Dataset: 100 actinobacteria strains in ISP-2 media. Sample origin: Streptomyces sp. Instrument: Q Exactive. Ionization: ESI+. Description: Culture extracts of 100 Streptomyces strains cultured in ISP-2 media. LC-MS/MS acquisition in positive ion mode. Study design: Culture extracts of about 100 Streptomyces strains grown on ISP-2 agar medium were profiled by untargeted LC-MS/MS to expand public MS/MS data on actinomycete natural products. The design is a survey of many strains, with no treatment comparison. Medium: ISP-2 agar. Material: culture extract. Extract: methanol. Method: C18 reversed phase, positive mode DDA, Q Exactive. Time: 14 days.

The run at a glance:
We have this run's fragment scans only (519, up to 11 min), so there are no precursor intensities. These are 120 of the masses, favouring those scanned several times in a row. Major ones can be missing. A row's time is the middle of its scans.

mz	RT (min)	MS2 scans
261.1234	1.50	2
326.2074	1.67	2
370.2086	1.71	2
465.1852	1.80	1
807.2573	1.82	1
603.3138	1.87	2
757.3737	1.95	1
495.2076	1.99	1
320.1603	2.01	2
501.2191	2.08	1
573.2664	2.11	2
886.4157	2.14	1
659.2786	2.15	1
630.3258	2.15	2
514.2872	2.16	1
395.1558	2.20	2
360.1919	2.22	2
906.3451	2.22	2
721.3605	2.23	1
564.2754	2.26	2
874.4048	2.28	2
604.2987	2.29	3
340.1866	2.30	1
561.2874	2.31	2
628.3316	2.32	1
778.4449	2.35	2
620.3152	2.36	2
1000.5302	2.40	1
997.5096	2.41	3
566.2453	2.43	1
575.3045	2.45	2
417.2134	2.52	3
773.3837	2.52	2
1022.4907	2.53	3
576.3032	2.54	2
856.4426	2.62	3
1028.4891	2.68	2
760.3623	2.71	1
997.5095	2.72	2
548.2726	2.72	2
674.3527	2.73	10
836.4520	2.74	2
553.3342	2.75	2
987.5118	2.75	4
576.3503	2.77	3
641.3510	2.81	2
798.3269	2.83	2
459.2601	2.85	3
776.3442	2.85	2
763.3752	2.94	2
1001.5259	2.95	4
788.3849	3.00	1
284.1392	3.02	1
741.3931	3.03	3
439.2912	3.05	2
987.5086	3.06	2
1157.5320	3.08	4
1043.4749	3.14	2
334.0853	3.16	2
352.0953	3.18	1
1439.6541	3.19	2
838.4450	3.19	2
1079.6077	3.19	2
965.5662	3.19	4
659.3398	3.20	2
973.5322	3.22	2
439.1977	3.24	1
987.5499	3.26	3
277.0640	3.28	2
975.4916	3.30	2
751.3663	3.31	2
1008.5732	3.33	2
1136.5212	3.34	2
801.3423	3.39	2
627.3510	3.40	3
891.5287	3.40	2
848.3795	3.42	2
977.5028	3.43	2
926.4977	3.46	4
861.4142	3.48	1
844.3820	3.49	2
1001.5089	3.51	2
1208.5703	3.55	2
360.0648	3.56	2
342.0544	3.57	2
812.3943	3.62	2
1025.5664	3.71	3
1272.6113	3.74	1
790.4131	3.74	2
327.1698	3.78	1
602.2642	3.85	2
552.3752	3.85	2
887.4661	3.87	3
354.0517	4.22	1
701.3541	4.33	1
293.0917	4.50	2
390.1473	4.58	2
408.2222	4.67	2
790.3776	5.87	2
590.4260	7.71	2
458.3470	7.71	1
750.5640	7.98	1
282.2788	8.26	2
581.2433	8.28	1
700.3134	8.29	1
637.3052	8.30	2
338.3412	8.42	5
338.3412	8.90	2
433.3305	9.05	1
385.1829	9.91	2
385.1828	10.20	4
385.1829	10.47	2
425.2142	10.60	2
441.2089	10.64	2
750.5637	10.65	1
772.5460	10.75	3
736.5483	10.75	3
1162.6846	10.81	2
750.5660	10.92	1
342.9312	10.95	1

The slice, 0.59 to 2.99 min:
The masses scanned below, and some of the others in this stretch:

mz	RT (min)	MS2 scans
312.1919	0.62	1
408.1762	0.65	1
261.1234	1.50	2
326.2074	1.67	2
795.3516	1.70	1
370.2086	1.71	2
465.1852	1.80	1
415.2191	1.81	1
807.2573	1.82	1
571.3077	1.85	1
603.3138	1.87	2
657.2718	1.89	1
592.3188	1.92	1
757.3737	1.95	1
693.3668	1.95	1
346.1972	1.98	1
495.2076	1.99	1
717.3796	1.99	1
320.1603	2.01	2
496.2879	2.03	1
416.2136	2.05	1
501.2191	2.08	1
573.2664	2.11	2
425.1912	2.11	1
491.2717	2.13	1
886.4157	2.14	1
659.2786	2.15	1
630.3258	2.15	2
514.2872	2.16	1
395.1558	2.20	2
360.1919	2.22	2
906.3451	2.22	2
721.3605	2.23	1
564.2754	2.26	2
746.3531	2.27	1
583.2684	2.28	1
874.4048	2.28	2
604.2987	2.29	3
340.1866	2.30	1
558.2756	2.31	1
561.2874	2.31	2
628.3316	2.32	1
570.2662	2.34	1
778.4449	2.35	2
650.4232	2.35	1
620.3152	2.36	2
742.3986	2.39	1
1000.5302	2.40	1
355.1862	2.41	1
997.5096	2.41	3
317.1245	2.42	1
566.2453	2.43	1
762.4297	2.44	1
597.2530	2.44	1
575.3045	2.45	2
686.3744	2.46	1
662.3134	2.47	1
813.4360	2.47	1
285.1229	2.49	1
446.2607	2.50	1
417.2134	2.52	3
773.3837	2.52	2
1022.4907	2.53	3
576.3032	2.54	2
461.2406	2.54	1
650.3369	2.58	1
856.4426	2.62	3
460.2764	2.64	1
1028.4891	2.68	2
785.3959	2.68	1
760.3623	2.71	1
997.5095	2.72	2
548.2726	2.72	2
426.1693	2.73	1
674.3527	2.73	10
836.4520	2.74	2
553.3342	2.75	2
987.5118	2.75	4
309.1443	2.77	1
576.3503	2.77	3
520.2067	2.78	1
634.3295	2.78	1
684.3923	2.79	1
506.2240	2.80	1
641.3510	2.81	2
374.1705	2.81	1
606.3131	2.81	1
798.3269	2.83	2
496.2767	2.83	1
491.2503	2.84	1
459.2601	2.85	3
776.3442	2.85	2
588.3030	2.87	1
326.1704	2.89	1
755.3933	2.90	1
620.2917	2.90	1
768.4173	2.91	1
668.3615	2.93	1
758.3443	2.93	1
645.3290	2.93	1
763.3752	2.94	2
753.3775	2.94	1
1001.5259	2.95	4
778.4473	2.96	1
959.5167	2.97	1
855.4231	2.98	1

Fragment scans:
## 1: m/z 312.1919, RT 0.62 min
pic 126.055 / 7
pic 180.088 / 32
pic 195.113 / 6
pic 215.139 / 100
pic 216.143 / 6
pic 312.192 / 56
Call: [M+H]+ of C15H25N3O4; probably Pro-Pro-Val, CC(C)C(NC(=O)C1CCCN1C(=O)C1CCCN1)C(=O)O or a near isomer. Estimated probability 0.72.
Annotated peaks: 126.055 = C6H8NO2+ | 195.113 = C10H15N2O2+ | 215.139 = C10H19N2O3+ (C5H7NO lost) | 312.192 = precursor

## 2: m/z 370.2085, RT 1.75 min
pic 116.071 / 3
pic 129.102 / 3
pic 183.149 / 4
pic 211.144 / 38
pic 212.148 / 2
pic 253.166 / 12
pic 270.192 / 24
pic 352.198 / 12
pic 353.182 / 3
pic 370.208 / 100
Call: C16H28N5O5+; most likely C16H27N5O5 as [M+H]+. No structure assigned. Estimated probability 0.75.
Annotated peaks: 116.071 = C5H10NO2+ | 183.149 = C10H19N2O+ | 211.144 = C11H19N2O2+ | 253.166 = C12H21N4O2+ | 270.192 = C12H24N5O2+ | 352.198 = C16H26N5O4+ (H2O lost) | 353.182 = C16H25N4O5+ (NH3 lost) | 370.208 = precursor

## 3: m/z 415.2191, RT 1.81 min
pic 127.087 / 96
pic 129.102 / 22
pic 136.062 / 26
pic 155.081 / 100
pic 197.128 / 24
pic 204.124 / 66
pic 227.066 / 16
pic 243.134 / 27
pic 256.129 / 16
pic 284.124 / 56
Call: C18H31N4O7+; most likely C18H30N4O7 as [M+H]+. No structure assigned. Estimated probability 0.98.
Annotated peaks: 127.087 = C6H11N2O+ | 155.081 = C7H11N2O2+ | 197.128 = C10H17N2O2+ | 227.066 = C9H11N2O5+ | 243.134 = C11H19N2O4+ | 256.129 = C11H18N3O4+ | 284.124 = C12H18N3O5+

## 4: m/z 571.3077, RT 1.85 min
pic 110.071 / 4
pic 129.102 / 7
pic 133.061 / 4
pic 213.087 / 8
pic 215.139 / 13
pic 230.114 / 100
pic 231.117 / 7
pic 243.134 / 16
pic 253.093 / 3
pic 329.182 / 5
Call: C25H43N6O9+; most likely C25H42N6O9 as [M+H]+. No structure assigned. Estimated probability 0.97.
Annotated peaks: 133.061 = C4H9N2O3+ | 213.087 = C9H13N2O4+ | 215.139 = C10H19N2O3+ | 230.114 = C9H16N3O4+ | 243.134 = C11H19N2O4+
Possible structures for C25H42N6O9 [M+H]+ (probability): CCC(C)C(NC(=O)C(N)CCC(=O)O)C(=O)NC(C(=O)N1CCCC1C(=O)NC(CC(N)=O)C(=O)O)C(C)C (0.49) | something else (0.51)

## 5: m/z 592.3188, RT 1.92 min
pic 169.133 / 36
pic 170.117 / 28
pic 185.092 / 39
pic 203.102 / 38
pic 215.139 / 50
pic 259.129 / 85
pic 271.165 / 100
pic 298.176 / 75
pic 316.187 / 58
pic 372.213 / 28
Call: Not annotated.

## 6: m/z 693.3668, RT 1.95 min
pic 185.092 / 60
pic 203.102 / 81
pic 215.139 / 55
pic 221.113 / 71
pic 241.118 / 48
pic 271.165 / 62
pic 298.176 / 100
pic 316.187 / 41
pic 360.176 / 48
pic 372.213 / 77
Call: Unknown.

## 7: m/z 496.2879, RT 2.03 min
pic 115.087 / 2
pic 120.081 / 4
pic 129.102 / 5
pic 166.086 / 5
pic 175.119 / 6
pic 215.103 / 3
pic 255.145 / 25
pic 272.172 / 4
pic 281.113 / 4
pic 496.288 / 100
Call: C22H38N7O6+; most likely C22H37N7O6 as [M+H]+. No structure assigned. Estimated probability 0.98.
Annotated peaks: 115.087 = C5H11N2O+ | 120.081 = C8H10N+ | 166.086 = C9H12NO2+ | 175.119 = C6H15N4O2+ | 215.103 = C9H15N2O4+ | 255.145 = C11H19N4O3+ | 272.172 = C11H22N5O3+ | 281.113 = C13H17N2O5+ | 496.288 = precursor

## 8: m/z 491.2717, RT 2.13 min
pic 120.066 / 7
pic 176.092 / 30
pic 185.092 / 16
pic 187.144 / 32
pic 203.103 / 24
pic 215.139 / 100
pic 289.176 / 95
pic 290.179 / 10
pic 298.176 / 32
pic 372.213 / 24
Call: Best ion formula, uncertain: C21H39N4O9+. Estimated probability 0.58.
Annotated peaks: 120.066 = C4H10NO3+ | 176.092 = C7H14NO4+ | 185.092 = C8H13N2O3+ | 187.144 = C9H19N2O2+ | 203.103 = C8H15N2O4+ | 215.139 = C10H19N2O3+ | 289.176 = C13H25N2O5+ | 298.176 = C14H24N3O4+ | 372.213 = C17H30N3O6+
Possible structures for C21H38N4O9 [M+H]+ (probability): CCC(=O)NC(C(=O)NC(C(=O)NC(C(=O)NC(C(=O)O)C(C)O)C(C)CC)C(C)O)C(C)O (in silico) (0.11) | something else (0.89)

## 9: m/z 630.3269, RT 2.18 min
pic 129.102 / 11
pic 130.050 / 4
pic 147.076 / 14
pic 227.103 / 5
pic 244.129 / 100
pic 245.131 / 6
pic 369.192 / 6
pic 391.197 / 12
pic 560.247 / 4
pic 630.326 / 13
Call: C30H44N7O8+; most likely C30H43N7O8 as [M+H]+. No structure assigned. Estimated probability 0.91.
Annotated peaks: 130.050 = C5H8NO3+ | 147.076 = C5H11N2O3+ | 227.103 = C10H15N2O4+ | 244.129 = C10H18N3O4+ | 391.197 = C19H27N4O5+ | 630.326 = precursor
Possible structures for C30H43N7O8 [M+H]+ (probability): NCCCCC(NC(=O)C1CCC(=O)N1)C(=O)NC(Cc1ccccc1)C(=O)N1CCCC1C(=O)NC(CCC(N)=O)C(=O)O (in silico) (0.23) | something else (0.77)

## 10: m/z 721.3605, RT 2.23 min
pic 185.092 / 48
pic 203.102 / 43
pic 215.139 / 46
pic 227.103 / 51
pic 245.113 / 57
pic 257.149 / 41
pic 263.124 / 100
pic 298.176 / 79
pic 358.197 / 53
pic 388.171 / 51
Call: Candidate ion formulas, none certain: C42H49N4O7+ 0.10.

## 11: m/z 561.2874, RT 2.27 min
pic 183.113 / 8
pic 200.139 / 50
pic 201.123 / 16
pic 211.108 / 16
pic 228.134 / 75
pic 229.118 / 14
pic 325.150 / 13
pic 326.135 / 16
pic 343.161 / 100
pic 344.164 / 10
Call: C23H41N6O10+; most likely C23H40N6O10 as [M+H]+. No structure assigned. Estimated probability 1.00.
Annotated peaks: 183.113 = C9H15N2O2+ | 200.139 = C9H18N3O2+ | 201.123 = C9H17N2O3+ | 211.108 = C10H15N2O3+ | 228.134 = C10H18N3O3+ | 229.118 = C10H17N2O4+ | 326.135 = C14H20N3O6+

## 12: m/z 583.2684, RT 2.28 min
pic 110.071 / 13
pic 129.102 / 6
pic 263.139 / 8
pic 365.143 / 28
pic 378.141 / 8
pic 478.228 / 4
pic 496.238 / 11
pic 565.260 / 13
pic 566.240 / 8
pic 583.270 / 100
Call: Comes out with scan 11, and the two masses fit one molecule, C23H40N6O10, as [M+H]+ there and [M+Na]+ here. That would make the ion C23H40N6NaO10+.
Annotated peaks: 110.071 = C5H8N3+ | 263.139 = C14H19N2O3+ | 378.141 = C15H24NO10+ | 565.260 = C23H38N6NaO9+ (H2O lost) | 566.240 = C23H37N5NaO10+ (NH3 lost) | 583.270 = precursor

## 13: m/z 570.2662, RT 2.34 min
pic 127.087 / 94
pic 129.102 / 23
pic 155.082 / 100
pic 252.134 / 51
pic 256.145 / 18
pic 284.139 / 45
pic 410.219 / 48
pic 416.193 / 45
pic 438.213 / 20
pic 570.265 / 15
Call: C27H36N7O7+; most likely C27H35N7O7 as [M+H]+. No structure assigned. Estimated probability 0.97. Class: Polypeptides.
Annotated peaks: 127.087 = C6H11N2O+ | 155.082 = C7H11N2O2+ | 252.134 = C12H18N3O3+ | 256.145 = C15H18N3O+ | 284.139 = C16H18N3O2+ | 416.193 = C20H26N5O5+ | 438.213 = C23H28N5O4+ | 570.265 = precursor
Possible structures for C27H35N7O7 [M+H]+ (probability): NCC(=O)N1CCCC1C(=O)N1CCCC1C(=O)NC(Cc1c[nH]c2ccccc12)C(=O)NC(CC(N)=O)C(=O)O (in silico) (0.12) | something else (0.88)

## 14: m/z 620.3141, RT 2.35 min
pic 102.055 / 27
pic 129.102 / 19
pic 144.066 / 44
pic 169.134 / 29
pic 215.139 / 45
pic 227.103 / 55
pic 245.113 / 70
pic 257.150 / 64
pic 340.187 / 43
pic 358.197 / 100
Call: Low-mass fragments fit 144.066 C6H10NO3+, 102.055 C4H8NO2+.

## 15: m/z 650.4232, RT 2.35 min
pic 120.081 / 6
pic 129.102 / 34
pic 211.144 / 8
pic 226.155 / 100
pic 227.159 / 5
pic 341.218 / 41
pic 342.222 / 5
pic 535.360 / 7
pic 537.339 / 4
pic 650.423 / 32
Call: C32H56N7O7+; most likely C32H55N7O7 as [M+H]+. No structure assigned. Estimated probability 0.99.
Annotated peaks: 120.081 = C8H10N+ | 211.144 = C11H19N2O2+ | 226.155 = C11H20N3O2+ | 341.218 = C16H29N4O4+ | 537.339 = C26H45N6O6+ | 650.423 = precursor

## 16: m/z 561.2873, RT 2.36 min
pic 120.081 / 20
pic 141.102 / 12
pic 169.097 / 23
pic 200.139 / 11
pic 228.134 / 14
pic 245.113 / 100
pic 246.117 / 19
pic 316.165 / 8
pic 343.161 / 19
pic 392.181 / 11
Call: C23H41N6O10+; most likely C23H40N6O10 as [M+H]+. No structure assigned. A better scan would help confirm this. Estimated probability 0.87.
Annotated peaks: 120.081 = C8H10N+ | 141.102 = C7H13N2O+ | 169.097 = C8H13N2O2+ | 200.139 = C9H18N3O2+ | 228.134 = C10H18N3O3+

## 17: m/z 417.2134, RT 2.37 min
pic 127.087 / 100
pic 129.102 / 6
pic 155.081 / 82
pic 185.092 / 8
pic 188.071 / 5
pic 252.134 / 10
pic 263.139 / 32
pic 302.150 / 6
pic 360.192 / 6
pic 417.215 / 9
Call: C21H29N4O5+; most likely C21H28N4O5 as [M+H]+. No structure assigned. Estimated probability 0.99. Class: Polypeptides.
Annotated peaks: 127.087 = C6H11N2O+ | 155.081 = C7H11N2O2+ | 185.092 = C8H13N2O3+ | 188.071 = C11H10NO2+ | 252.134 = C12H18N3O3+ | 263.139 = C14H19N2O3+ | 302.150 = C16H20N3O3+ | 360.192 = C19H26N3O4+ (C2H3NO lost) | 417.215 = precursor
Possible structures for C21H28N4O5 [M+H]+ (probability): NCC(=O)N1CCCC1C(=O)NC(Cc1ccccc1)C(=O)N1CCCC1C(=O)O (in silico) (0.10) | something else (0.90)

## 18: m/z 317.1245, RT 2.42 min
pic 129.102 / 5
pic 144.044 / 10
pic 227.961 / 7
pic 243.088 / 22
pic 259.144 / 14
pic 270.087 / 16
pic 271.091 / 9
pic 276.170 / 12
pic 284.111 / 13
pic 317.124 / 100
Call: Unassigned.

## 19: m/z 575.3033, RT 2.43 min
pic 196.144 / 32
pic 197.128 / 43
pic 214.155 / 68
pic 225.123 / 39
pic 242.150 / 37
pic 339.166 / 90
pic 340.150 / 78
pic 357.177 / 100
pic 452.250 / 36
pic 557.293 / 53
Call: Best ion formula, uncertain: C24H43N6O10+. Estimated probability 0.81.
Annotated peaks: 196.144 = C10H18N3O+ | 197.128 = C10H17N2O2+ | 214.155 = C10H20N3O2+ | 225.123 = C11H17N2O3+ | 242.150 = C11H20N3O3+ | 340.150 = C15H22N3O6+ | 557.293 = C24H41N6O9+ (H2O lost)

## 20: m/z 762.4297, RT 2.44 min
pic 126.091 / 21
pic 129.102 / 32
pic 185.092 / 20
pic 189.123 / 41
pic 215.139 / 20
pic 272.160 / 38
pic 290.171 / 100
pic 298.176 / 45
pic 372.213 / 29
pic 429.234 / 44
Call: Low-mass fragments fit 126.091 C7H12NO+.

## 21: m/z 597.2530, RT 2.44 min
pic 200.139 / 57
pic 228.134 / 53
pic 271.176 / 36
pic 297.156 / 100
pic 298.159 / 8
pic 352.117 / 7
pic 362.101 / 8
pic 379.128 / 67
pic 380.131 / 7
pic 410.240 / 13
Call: Best ion formula, uncertain: C28H38N4NaO9+. This ion alone may not settle the call. Estimated probability 0.63.
Annotated peaks: 200.139 = C9H18N3O2+ | 228.134 = C10H18N3O3+ | 271.176 = C12H23N4O3+ | 362.101 = C19H17NNaO5+

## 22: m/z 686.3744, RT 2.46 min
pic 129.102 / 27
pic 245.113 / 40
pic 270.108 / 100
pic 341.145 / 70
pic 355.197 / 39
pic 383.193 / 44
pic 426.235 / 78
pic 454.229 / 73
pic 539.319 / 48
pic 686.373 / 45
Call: No confident match or formula.

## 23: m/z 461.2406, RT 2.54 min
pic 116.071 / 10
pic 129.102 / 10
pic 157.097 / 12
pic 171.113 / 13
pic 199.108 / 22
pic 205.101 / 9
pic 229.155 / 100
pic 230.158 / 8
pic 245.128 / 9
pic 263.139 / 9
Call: C23H33N4O6+; most likely C23H32N4O6 as [M+H]+. No structure assigned. A better scan would help confirm this. Estimated probability 0.92.
Annotated peaks: 116.071 = C5H10NO2+ | 157.097 = C7H13N2O2+ | 171.113 = C8H15N2O2+ | 199.108 = C9H15N2O3+ | 205.101 = C16H13+ | 229.155 = C11H21N2O3+ | 245.128 = C14H17N2O2+ | 263.139 = C14H19N2O3+

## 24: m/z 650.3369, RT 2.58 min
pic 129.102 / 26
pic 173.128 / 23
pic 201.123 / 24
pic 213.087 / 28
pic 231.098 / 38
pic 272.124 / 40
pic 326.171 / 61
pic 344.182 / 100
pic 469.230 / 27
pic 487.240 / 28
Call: No confident match or formula.

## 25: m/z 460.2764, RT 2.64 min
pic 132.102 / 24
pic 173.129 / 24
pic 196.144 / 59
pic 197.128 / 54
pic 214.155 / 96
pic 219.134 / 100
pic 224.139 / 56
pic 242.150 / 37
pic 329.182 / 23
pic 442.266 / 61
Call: C20H38N5O7+; most likely C20H37N5O7 as [M+H]+. No structure assigned. Estimated probability 0.99.
Annotated peaks: 132.102 = C6H14NO2+ | 173.129 = C8H17N2O2+ | 196.144 = C10H18N3O+ | 197.128 = C10H17N2O2+ | 214.155 = C10H20N3O2+ | 219.134 = C9H19N2O4+ | 224.139 = C11H18N3O2+ | 242.150 = C11H20N3O3+ | 329.182 = C14H25N4O5+ | 442.266 = C20H36N5O6+ (H2O lost)
Possible structures for C20H37N5O7 [M+H]+ (probability): CC(C)CC(NC(=O)C(CO)NC(=O)C(CC(C)C)NC(=O)C(N)CCC(N)=O)C(=O)O (in silico) (0.05) | CCC(C)C(NC(=O)C(N)CCC(N)=O)C(=O)NC(CO)C(=O)NC(CC(C)C)C(=O)O (in silico) (0.04) | CCC(C)C(NC(=O)C(CO)NC(=O)C(NC(=O)C(N)CCC(N)=O)C(C)CC)C(=O)O (in silico) (0.04) | CCC(C)C(NC(=O)C(CO)NC(=O)C(CC(C)C)NC(=O)C(N)CCC(N)=O)C(=O)O (in silico) (0.03) | something else (0.84)

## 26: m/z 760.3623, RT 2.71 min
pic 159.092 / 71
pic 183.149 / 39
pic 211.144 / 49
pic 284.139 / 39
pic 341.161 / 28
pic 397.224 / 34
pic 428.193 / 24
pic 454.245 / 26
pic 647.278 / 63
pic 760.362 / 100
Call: C34H50N9O11+; most likely C34H49N9O11 as [M+H]+. No structure assigned. Estimated probability 0.98.
Annotated peaks: 159.092 = C10H11N2+ | 183.149 = C10H19N2O+ | 211.144 = C11H19N2O2+ | 284.139 = C16H18N3O2+ | 647.278 = C28H39N8O10+ | 760.362 = precursor

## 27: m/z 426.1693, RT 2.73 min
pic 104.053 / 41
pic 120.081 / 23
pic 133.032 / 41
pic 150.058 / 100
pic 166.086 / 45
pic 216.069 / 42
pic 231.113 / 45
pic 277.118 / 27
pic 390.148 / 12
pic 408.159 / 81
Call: C19H28N3O6S+; most likely C19H27N3O6S as [M+H]+. No structure assigned. Estimated probability 1.00.
Annotated peaks: 104.053 = C4H10NS+ | 120.081 = C8H10N+ | 133.032 = C5H9O2S+ | 150.058 = C5H12NO2S+ | 166.086 = C9H12NO2+ | 216.069 = C9H14NO3S+ | 231.113 = C13H15N2O2+ | 277.118 = C14H17N2O4+ | 390.148 = C19H24N3O4S+ (2 H2O lost) | 408.159 = C19H26N3O5S+ (H2O lost)
Possible structures for C19H27N3O6S [M+H]+ (probability): CSCCC(NC(=O)CCC(N)C(=O)NC(Cc1ccccc1)C(=O)O)C(=O)O (in silico) (0.21) | something else (0.79)

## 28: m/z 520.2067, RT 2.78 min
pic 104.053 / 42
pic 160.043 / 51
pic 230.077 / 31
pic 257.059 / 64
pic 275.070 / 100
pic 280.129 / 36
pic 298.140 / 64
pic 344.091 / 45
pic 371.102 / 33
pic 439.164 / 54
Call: Unknown.

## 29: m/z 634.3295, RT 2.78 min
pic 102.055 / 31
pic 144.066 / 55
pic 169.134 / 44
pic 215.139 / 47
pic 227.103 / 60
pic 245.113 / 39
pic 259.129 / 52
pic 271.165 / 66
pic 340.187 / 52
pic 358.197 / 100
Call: Best ion formula, uncertain: C27H48N5O12+. A better scan would help confirm this. Estimated probability 0.73.
Annotated peaks: 102.055 = C4H8NO2+ | 144.066 = C6H10NO3+ | 169.134 = C9H17N2O+ | 215.139 = C10H19N2O3+ | 227.103 = C10H15N2O4+ | 245.113 = C10H17N2O5+ | 259.129 = C11H19N2O5+ | 271.165 = C13H23N2O4+ | 340.187 = C16H26N3O5+ | 358.197 = C16H28N3O6+
Possible structures for C27H47N5O12 [M+H]+ (probability): O=C(O)CCCCN(O)C(=O)CCC(=O)NCCCCCN(O)C(=O)CCC(=O)NCCCCCN(O)C(=O)CCC(=O)O (in silico) (0.11) | something else (0.89)

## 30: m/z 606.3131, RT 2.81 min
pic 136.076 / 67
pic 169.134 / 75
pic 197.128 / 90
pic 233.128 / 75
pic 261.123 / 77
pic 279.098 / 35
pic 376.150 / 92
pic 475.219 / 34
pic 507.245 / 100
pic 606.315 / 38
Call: C29H44N5O9+; most likely C29H43N5O9 as [M+H]+. No structure assigned. Estimated probability 1.00.
Annotated peaks: 136.076 = C8H10NO+ | 169.134 = C9H17N2O+ | 197.128 = C10H17N2O2+ | 233.128 = C13H17N2O2+ | 261.123 = C14H17N2O3+ | 279.098 = C13H15N2O5+ | 376.150 = C18H22N3O6+ | 475.219 = C23H31N4O7+ | 507.245 = C24H35N4O8+ (C5H9NO lost) | 606.315 = precursor

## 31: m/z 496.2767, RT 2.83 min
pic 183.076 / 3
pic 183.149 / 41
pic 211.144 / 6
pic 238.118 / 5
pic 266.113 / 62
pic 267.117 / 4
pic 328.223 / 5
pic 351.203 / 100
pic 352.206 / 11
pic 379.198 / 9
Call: C23H38N5O7+; most likely C23H37N5O7 as [M+H]+. No structure assigned. Estimated probability 0.99.
Annotated peaks: 183.149 = C10H19N2O+ | 211.144 = C11H19N2O2+ | 238.118 = C11H16N3O3+ | 266.113 = C12H16N3O4+ | 328.223 = C16H30N3O4+ | 351.203 = C17H27N4O4+ | 379.198 = C18H27N4O5+
Possible structures for C23H37N5O7 [M+H]+ (probability): CCC(C)C(NC(=O)C1CCCN1C(=O)CNC(=O)C1CCC(=O)N1)C(=O)NC(C(=O)O)C(C)C (in silico) (0.15) | CC(C)CC(NC(=O)C1CCCN1C(=O)CNC(=O)C1CCC(=O)N1)C(=O)NC(C(=O)O)C(C)C (in silico) (0.04) | something else (0.81)

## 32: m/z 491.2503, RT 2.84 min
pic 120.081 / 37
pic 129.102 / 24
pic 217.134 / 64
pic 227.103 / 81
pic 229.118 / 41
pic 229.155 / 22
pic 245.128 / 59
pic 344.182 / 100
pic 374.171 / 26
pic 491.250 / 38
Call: C24H35N4O7+; most likely C24H34N4O7 as [M+H]+. No structure assigned. Estimated probability 0.96.
Annotated peaks: 120.081 = C8H10N+ | 217.134 = C13H17N2O+ | 227.103 = C10H15N2O4+ | 229.118 = C10H17N2O4+ | 229.155 = C11H21N2O3+ | 245.128 = C14H17N2O2+ | 344.182 = C15H26N3O6+ | 374.171 = C19H24N3O5+ | 491.250 = precursor
Possible structures for C24H34N4O7 [M+H]+ (probability): CC(C)C(NC(=O)C(CCC(=O)O)NC(=O)C1CCCN1C(=O)C(N)Cc1ccccc1)C(=O)O (in silico) (0.23) | something else (0.77)

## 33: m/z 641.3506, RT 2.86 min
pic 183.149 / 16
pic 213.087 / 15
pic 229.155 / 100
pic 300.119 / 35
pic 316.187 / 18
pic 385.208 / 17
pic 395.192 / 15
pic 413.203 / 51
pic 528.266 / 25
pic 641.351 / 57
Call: C29H49N6O10+; most likely C29H48N6O10 as [M+H]+. No structure assigned. Estimated probability 0.94.
Annotated peaks: 183.149 = C10H19N2O+ | 213.087 = C9H13N2O4+ | 229.155 = C11H21N2O3+ | 300.119 = C12H18N3O6+ | 316.187 = C14H26N3O5+ | 413.203 = C18H29N4O7+ | 528.266 = C23H38N5O9+ | 641.351 = precursor

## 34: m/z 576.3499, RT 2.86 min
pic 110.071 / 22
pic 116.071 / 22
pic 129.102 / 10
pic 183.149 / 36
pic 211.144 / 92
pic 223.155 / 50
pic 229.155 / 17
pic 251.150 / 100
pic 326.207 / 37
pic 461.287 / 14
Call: C28H46N7O6+; most likely C28H45N7O6 as [M+H]+. No structure assigned. Estimated probability 0.99.
Annotated peaks: 110.071 = C5H8N3+ | 116.071 = C5H10NO2+ | 183.149 = C10H19N2O+ | 211.144 = C11H19N2O2+ | 223.155 = C11H19N4O+ | 229.155 = C11H21N2O3+ | 461.287 = C23H37N6O4+
Possible structures for C28H45N7O6 [M+H]+ (probability): CC(C)CC(NC(=O)C1CCCN1C(=O)C(CC(C)C)NC(=O)C(N)Cc1cnc[nH]1)C(=O)N1CCCC1C(=O)O (0.13) | CCC(C)C(NC(=O)C1CCCN1C(=O)C(NC(=O)C(N)Cc1cnc[nH]1)C(C)CC)C(=O)N1CCCC1C(=O)O (in silico) (0.04) | CCC(C)C(NC(=O)C(N)Cc1cnc[nH]1)C(=O)N1CCCC1C(=O)NC(CC(C)C)C(=O)N1CCCC1C(=O)O (in silico) (0.03) | something else (0.80)

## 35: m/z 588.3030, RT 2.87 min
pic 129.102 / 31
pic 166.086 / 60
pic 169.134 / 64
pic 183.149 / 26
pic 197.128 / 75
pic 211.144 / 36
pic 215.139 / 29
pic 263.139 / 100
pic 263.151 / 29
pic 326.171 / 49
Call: C29H42N5O8+; most likely C29H41N5O8 as [M+H]+. No structure assigned. Estimated probability 0.96.
Annotated peaks: 166.086 = C9H12NO2+ | 169.134 = C9H17N2O+ | 183.149 = C10H19N2O+ | 197.128 = C10H17N2O2+ | 211.144 = C11H19N2O2+ | 215.139 = C10H19N2O3+ | 263.139 = C14H19N2O3+ | 263.151 = C13H19N4O2+ | 326.171 = C15H24N3O5+
Possible structures for C29H41N5O8 [M+H]+ (probability): CC(C)C(NC(=O)C1CCCN1)C(=O)NC(CCC(=O)O)C(=O)N1CCCC1C(=O)NC(Cc1ccccc1)C(=O)O (0.49) | something else (0.51)

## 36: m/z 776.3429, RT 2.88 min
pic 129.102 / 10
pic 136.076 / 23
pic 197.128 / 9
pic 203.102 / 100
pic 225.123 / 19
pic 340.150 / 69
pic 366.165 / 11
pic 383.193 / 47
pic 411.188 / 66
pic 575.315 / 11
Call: C35H50N7O13+; most likely C35H49N7O13 as [M+H]+. No structure assigned. Estimated probability 0.93.
Annotated peaks: 136.076 = C8H10NO+ | 197.128 = C10H17N2O2+ | 203.102 = C8H15N2O4+ | 225.123 = C11H17N2O3+ | 366.165 = C17H24N3O6+
Possible structures for C35H49N7O13 [M+H]+ (probability): CC(C)CC(NC(=O)C1CCC(=O)N1)C(=O)NC(CC(=O)O)C(=O)NC(C)C(=O)NC(Cc1ccc(O)cc1)C(=O)N1CCCC1C(=O)NC(CO)C(=O)O (in silico) (0.10) | something else (0.90)

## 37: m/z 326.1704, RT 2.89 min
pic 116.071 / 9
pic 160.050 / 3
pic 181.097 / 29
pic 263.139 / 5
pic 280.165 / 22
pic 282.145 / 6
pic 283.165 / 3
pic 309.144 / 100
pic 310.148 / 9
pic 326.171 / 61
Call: Composition C15H24N3O5+; not identified further. May be an in-source fragment. Estimated probability 0.99.
Annotated peaks: 116.071 = C5H10NO2+ | 181.097 = C9H13N2O2+ | 263.139 = C14H19N2O3+ (CH5NO2 lost) | 280.165 = C14H22N3O3+ (CH2O2 lost) | 282.145 = C13H20N3O4+ (C2H4O lost) | 309.144 = C15H21N2O5+ (NH3 lost) | 326.171 = precursor

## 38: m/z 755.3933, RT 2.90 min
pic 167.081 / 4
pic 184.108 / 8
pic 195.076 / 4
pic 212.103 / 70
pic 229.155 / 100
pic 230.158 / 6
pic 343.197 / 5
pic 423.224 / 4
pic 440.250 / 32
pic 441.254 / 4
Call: C33H55N8O12+; most likely C33H54N8O12 as [M+H]+. No structure assigned. Estimated probability 0.94.
Annotated peaks: 167.081 = C8H11N2O2+ | 184.108 = C8H14N3O2+ | 212.103 = C9H14N3O3+ | 229.155 = C11H21N2O3+

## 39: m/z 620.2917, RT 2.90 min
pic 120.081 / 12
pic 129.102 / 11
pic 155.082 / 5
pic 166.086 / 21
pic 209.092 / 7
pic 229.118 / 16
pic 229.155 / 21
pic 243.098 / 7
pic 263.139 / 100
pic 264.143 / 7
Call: Composition C29H42N5O10+; not identified further. Estimated probability 1.00.
Annotated peaks: 120.081 = C8H10N+ | 155.082 = C7H11N2O2+ | 166.086 = C9H12NO2+ | 209.092 = C10H13N2O3+ | 229.118 = C10H17N2O4+ | 229.155 = C11H21N2O3+ | 243.098 = C10H15N2O5+ | 263.139 = C14H19N2O3+

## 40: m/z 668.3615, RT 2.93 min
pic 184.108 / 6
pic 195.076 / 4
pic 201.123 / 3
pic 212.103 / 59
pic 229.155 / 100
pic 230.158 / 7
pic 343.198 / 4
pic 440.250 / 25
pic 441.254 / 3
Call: C30H50N7O10+; most likely C30H49N7O10 as [M+H]+. No structure assigned. Estimated probability 1.00. Class: Peptidomimetics.
Annotated peaks: 184.108 = C8H14N3O2+ | 195.076 = C9H11N2O3+ | 212.103 = C9H14N3O3+ | 229.155 = C11H21N2O3+

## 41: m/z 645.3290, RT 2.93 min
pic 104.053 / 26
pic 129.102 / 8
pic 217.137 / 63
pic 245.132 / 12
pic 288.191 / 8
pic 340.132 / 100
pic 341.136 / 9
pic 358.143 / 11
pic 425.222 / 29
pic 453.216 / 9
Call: C28H49N6O9S+; most likely C28H48N6O9S as [M+H]+. No structure assigned. Estimated probability 0.90.
Annotated peaks: 104.053 = C4H10NS+ | 217.137 = C10H21N2OS+ | 288.191 = C13H26N3O4+ | 358.143 = C15H24N3O5S+

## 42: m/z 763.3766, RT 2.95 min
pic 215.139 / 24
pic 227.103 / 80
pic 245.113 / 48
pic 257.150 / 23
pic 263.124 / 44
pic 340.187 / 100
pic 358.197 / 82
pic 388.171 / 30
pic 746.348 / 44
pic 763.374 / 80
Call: C36H52N8NaO9+; most likely C36H52N8O9 as [M+Na]+. No structure assigned. A better scan would help confirm this. Estimated probability 0.73.
Annotated peaks: 215.139 = C10H19N2O3+ | 746.348 = C36H49N7NaO9+ (NH3 lost) | 763.374 = precursor

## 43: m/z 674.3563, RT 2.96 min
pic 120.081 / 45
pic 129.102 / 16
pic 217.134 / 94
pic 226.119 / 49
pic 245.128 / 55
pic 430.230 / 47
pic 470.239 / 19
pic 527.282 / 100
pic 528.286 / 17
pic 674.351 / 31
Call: Low-mass fragments fit 120.081 C8H10N+. Commonly read as 120.081 (phenylalanine immonium), though other structures fit.

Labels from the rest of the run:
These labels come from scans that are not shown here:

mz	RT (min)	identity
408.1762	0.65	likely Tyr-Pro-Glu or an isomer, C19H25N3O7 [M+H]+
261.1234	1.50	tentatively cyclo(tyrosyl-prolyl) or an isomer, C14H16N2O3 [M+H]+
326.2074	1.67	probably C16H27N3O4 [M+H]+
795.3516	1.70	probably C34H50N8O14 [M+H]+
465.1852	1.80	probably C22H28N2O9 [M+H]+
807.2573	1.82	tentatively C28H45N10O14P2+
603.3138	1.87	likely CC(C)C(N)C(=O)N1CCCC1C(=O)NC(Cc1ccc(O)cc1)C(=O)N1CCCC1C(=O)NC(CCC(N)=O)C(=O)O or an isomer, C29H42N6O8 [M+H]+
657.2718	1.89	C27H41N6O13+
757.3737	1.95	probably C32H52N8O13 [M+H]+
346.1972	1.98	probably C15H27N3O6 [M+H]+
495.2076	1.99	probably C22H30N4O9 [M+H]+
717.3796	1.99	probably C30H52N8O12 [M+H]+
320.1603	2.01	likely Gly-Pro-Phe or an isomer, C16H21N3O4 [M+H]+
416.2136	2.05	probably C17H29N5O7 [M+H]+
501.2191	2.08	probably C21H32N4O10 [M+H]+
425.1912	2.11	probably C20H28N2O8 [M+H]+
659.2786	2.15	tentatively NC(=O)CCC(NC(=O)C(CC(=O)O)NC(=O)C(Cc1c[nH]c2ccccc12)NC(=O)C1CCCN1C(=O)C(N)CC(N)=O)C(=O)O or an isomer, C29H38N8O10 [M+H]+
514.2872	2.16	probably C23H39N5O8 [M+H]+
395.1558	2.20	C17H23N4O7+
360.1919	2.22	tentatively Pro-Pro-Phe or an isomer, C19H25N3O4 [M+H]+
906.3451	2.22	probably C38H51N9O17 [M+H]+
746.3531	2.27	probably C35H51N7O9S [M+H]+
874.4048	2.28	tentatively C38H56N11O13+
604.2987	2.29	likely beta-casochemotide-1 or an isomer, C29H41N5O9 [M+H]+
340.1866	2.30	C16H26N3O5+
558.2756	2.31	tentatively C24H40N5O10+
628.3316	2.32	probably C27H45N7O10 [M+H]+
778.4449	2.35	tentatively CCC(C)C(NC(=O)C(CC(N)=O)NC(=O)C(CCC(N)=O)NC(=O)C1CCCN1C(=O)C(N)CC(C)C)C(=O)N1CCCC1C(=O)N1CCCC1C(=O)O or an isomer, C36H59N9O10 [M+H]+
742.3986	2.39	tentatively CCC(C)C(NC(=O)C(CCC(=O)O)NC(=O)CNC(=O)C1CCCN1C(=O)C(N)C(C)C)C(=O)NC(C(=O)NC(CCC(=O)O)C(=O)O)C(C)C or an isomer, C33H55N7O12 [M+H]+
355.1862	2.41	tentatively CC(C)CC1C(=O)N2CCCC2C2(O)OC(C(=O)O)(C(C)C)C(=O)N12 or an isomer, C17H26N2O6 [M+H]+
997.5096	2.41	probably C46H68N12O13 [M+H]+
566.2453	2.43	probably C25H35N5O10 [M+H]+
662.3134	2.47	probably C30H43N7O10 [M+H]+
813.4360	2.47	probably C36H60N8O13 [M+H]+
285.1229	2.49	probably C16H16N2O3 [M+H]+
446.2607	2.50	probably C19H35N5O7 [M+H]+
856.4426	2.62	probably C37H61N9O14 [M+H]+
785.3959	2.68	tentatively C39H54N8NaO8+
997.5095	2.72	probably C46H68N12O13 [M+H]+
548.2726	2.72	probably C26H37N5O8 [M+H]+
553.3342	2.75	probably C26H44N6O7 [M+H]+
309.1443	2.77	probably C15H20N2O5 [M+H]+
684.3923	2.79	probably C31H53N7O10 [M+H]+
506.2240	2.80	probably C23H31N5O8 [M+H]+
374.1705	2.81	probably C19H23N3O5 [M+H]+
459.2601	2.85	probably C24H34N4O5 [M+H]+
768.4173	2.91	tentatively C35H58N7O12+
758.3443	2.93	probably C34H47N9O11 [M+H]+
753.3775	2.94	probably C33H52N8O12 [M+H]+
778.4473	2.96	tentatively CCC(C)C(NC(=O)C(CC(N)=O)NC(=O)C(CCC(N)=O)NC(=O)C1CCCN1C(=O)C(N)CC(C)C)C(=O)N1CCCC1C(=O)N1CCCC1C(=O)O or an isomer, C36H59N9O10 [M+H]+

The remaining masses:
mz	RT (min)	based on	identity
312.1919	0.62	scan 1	likely Pro-Pro-Val or an isomer, C15H25N3O4 [M+H]+
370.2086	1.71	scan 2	probably C16H27N5O5 [M+H]+
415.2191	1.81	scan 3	probably C18H30N4O7 [M+H]+
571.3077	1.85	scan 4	probably C25H42N6O9 [M+H]+
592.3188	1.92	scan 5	not assigned
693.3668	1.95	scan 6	not assigned
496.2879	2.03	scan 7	probably C22H37N7O6 [M+H]+
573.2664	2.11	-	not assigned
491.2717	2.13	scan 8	tentatively C21H39N4O9+
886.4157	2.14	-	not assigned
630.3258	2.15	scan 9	probably C30H43N7O8 [M+H]+
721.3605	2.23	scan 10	not assigned
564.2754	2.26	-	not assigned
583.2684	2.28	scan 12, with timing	probably [M+Na]+ of the molecule that gives 561.2874 (C23H40N6O10)
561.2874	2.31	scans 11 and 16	probably C23H40N6O10 [M+H]+
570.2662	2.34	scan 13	probably C27H35N7O7 [M+H]+
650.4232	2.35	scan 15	probably C32H55N7O7 [M+H]+
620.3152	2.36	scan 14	not assigned
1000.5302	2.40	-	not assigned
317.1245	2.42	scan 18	not assigned
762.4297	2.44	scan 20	not assigned
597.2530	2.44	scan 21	tentatively C28H38N4NaO9+
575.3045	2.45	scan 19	tentatively C24H43N6O10+
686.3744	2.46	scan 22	not assigned
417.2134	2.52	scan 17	probably C21H28N4O5 [M+H]+
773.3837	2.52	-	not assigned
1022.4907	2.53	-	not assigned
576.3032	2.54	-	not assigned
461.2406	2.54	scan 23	probably C23H32N4O6 [M+H]+
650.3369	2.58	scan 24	not assigned
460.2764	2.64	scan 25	probably C20H37N5O7 [M+H]+
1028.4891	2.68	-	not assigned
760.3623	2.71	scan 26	probably C34H49N9O11 [M+H]+
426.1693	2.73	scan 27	probably C19H27N3O6S [M+H]+
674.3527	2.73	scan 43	not assigned
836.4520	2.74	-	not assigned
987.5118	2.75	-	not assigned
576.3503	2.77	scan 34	probably C28H45N7O6 [M+H]+
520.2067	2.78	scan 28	not assigned
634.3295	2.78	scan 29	tentatively C27H48N5O12+
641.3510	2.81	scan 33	probably C29H48N6O10 [M+H]+
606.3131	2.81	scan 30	probably C29H43N5O9 [M+H]+
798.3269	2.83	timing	probably [M+Na]+ of the molecule that gives 776.3442 (C35H49N7O13)
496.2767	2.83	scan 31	probably C23H37N5O7 [M+H]+
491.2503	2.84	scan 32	probably C24H34N4O7 [M+H]+
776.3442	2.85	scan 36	probably C35H49N7O13 [M+H]+
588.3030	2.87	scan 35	probably C29H41N5O8 [M+H]+
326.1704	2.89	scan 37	C15H24N3O5+
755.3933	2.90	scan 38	probably C33H54N8O12 [M+H]+
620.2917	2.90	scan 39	C29H42N5O10+
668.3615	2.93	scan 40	probably C30H49N7O10 [M+H]+
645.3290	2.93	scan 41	probably C28H48N6O9S [M+H]+
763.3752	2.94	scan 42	probably C36H52N8O9 [M+Na]+
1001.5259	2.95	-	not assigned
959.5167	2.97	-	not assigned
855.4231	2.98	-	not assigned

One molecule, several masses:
- At 2.31 min, 2 masses probably come from one molecule, C23H40N6O10: 561.2874 [M+H]+ and 583.2684 [M+Na]+.
- At 2.85 min, 2 masses probably come from one molecule, C35H49N7O13: 776.3442 [M+H]+ and 798.3269 [M+Na]+.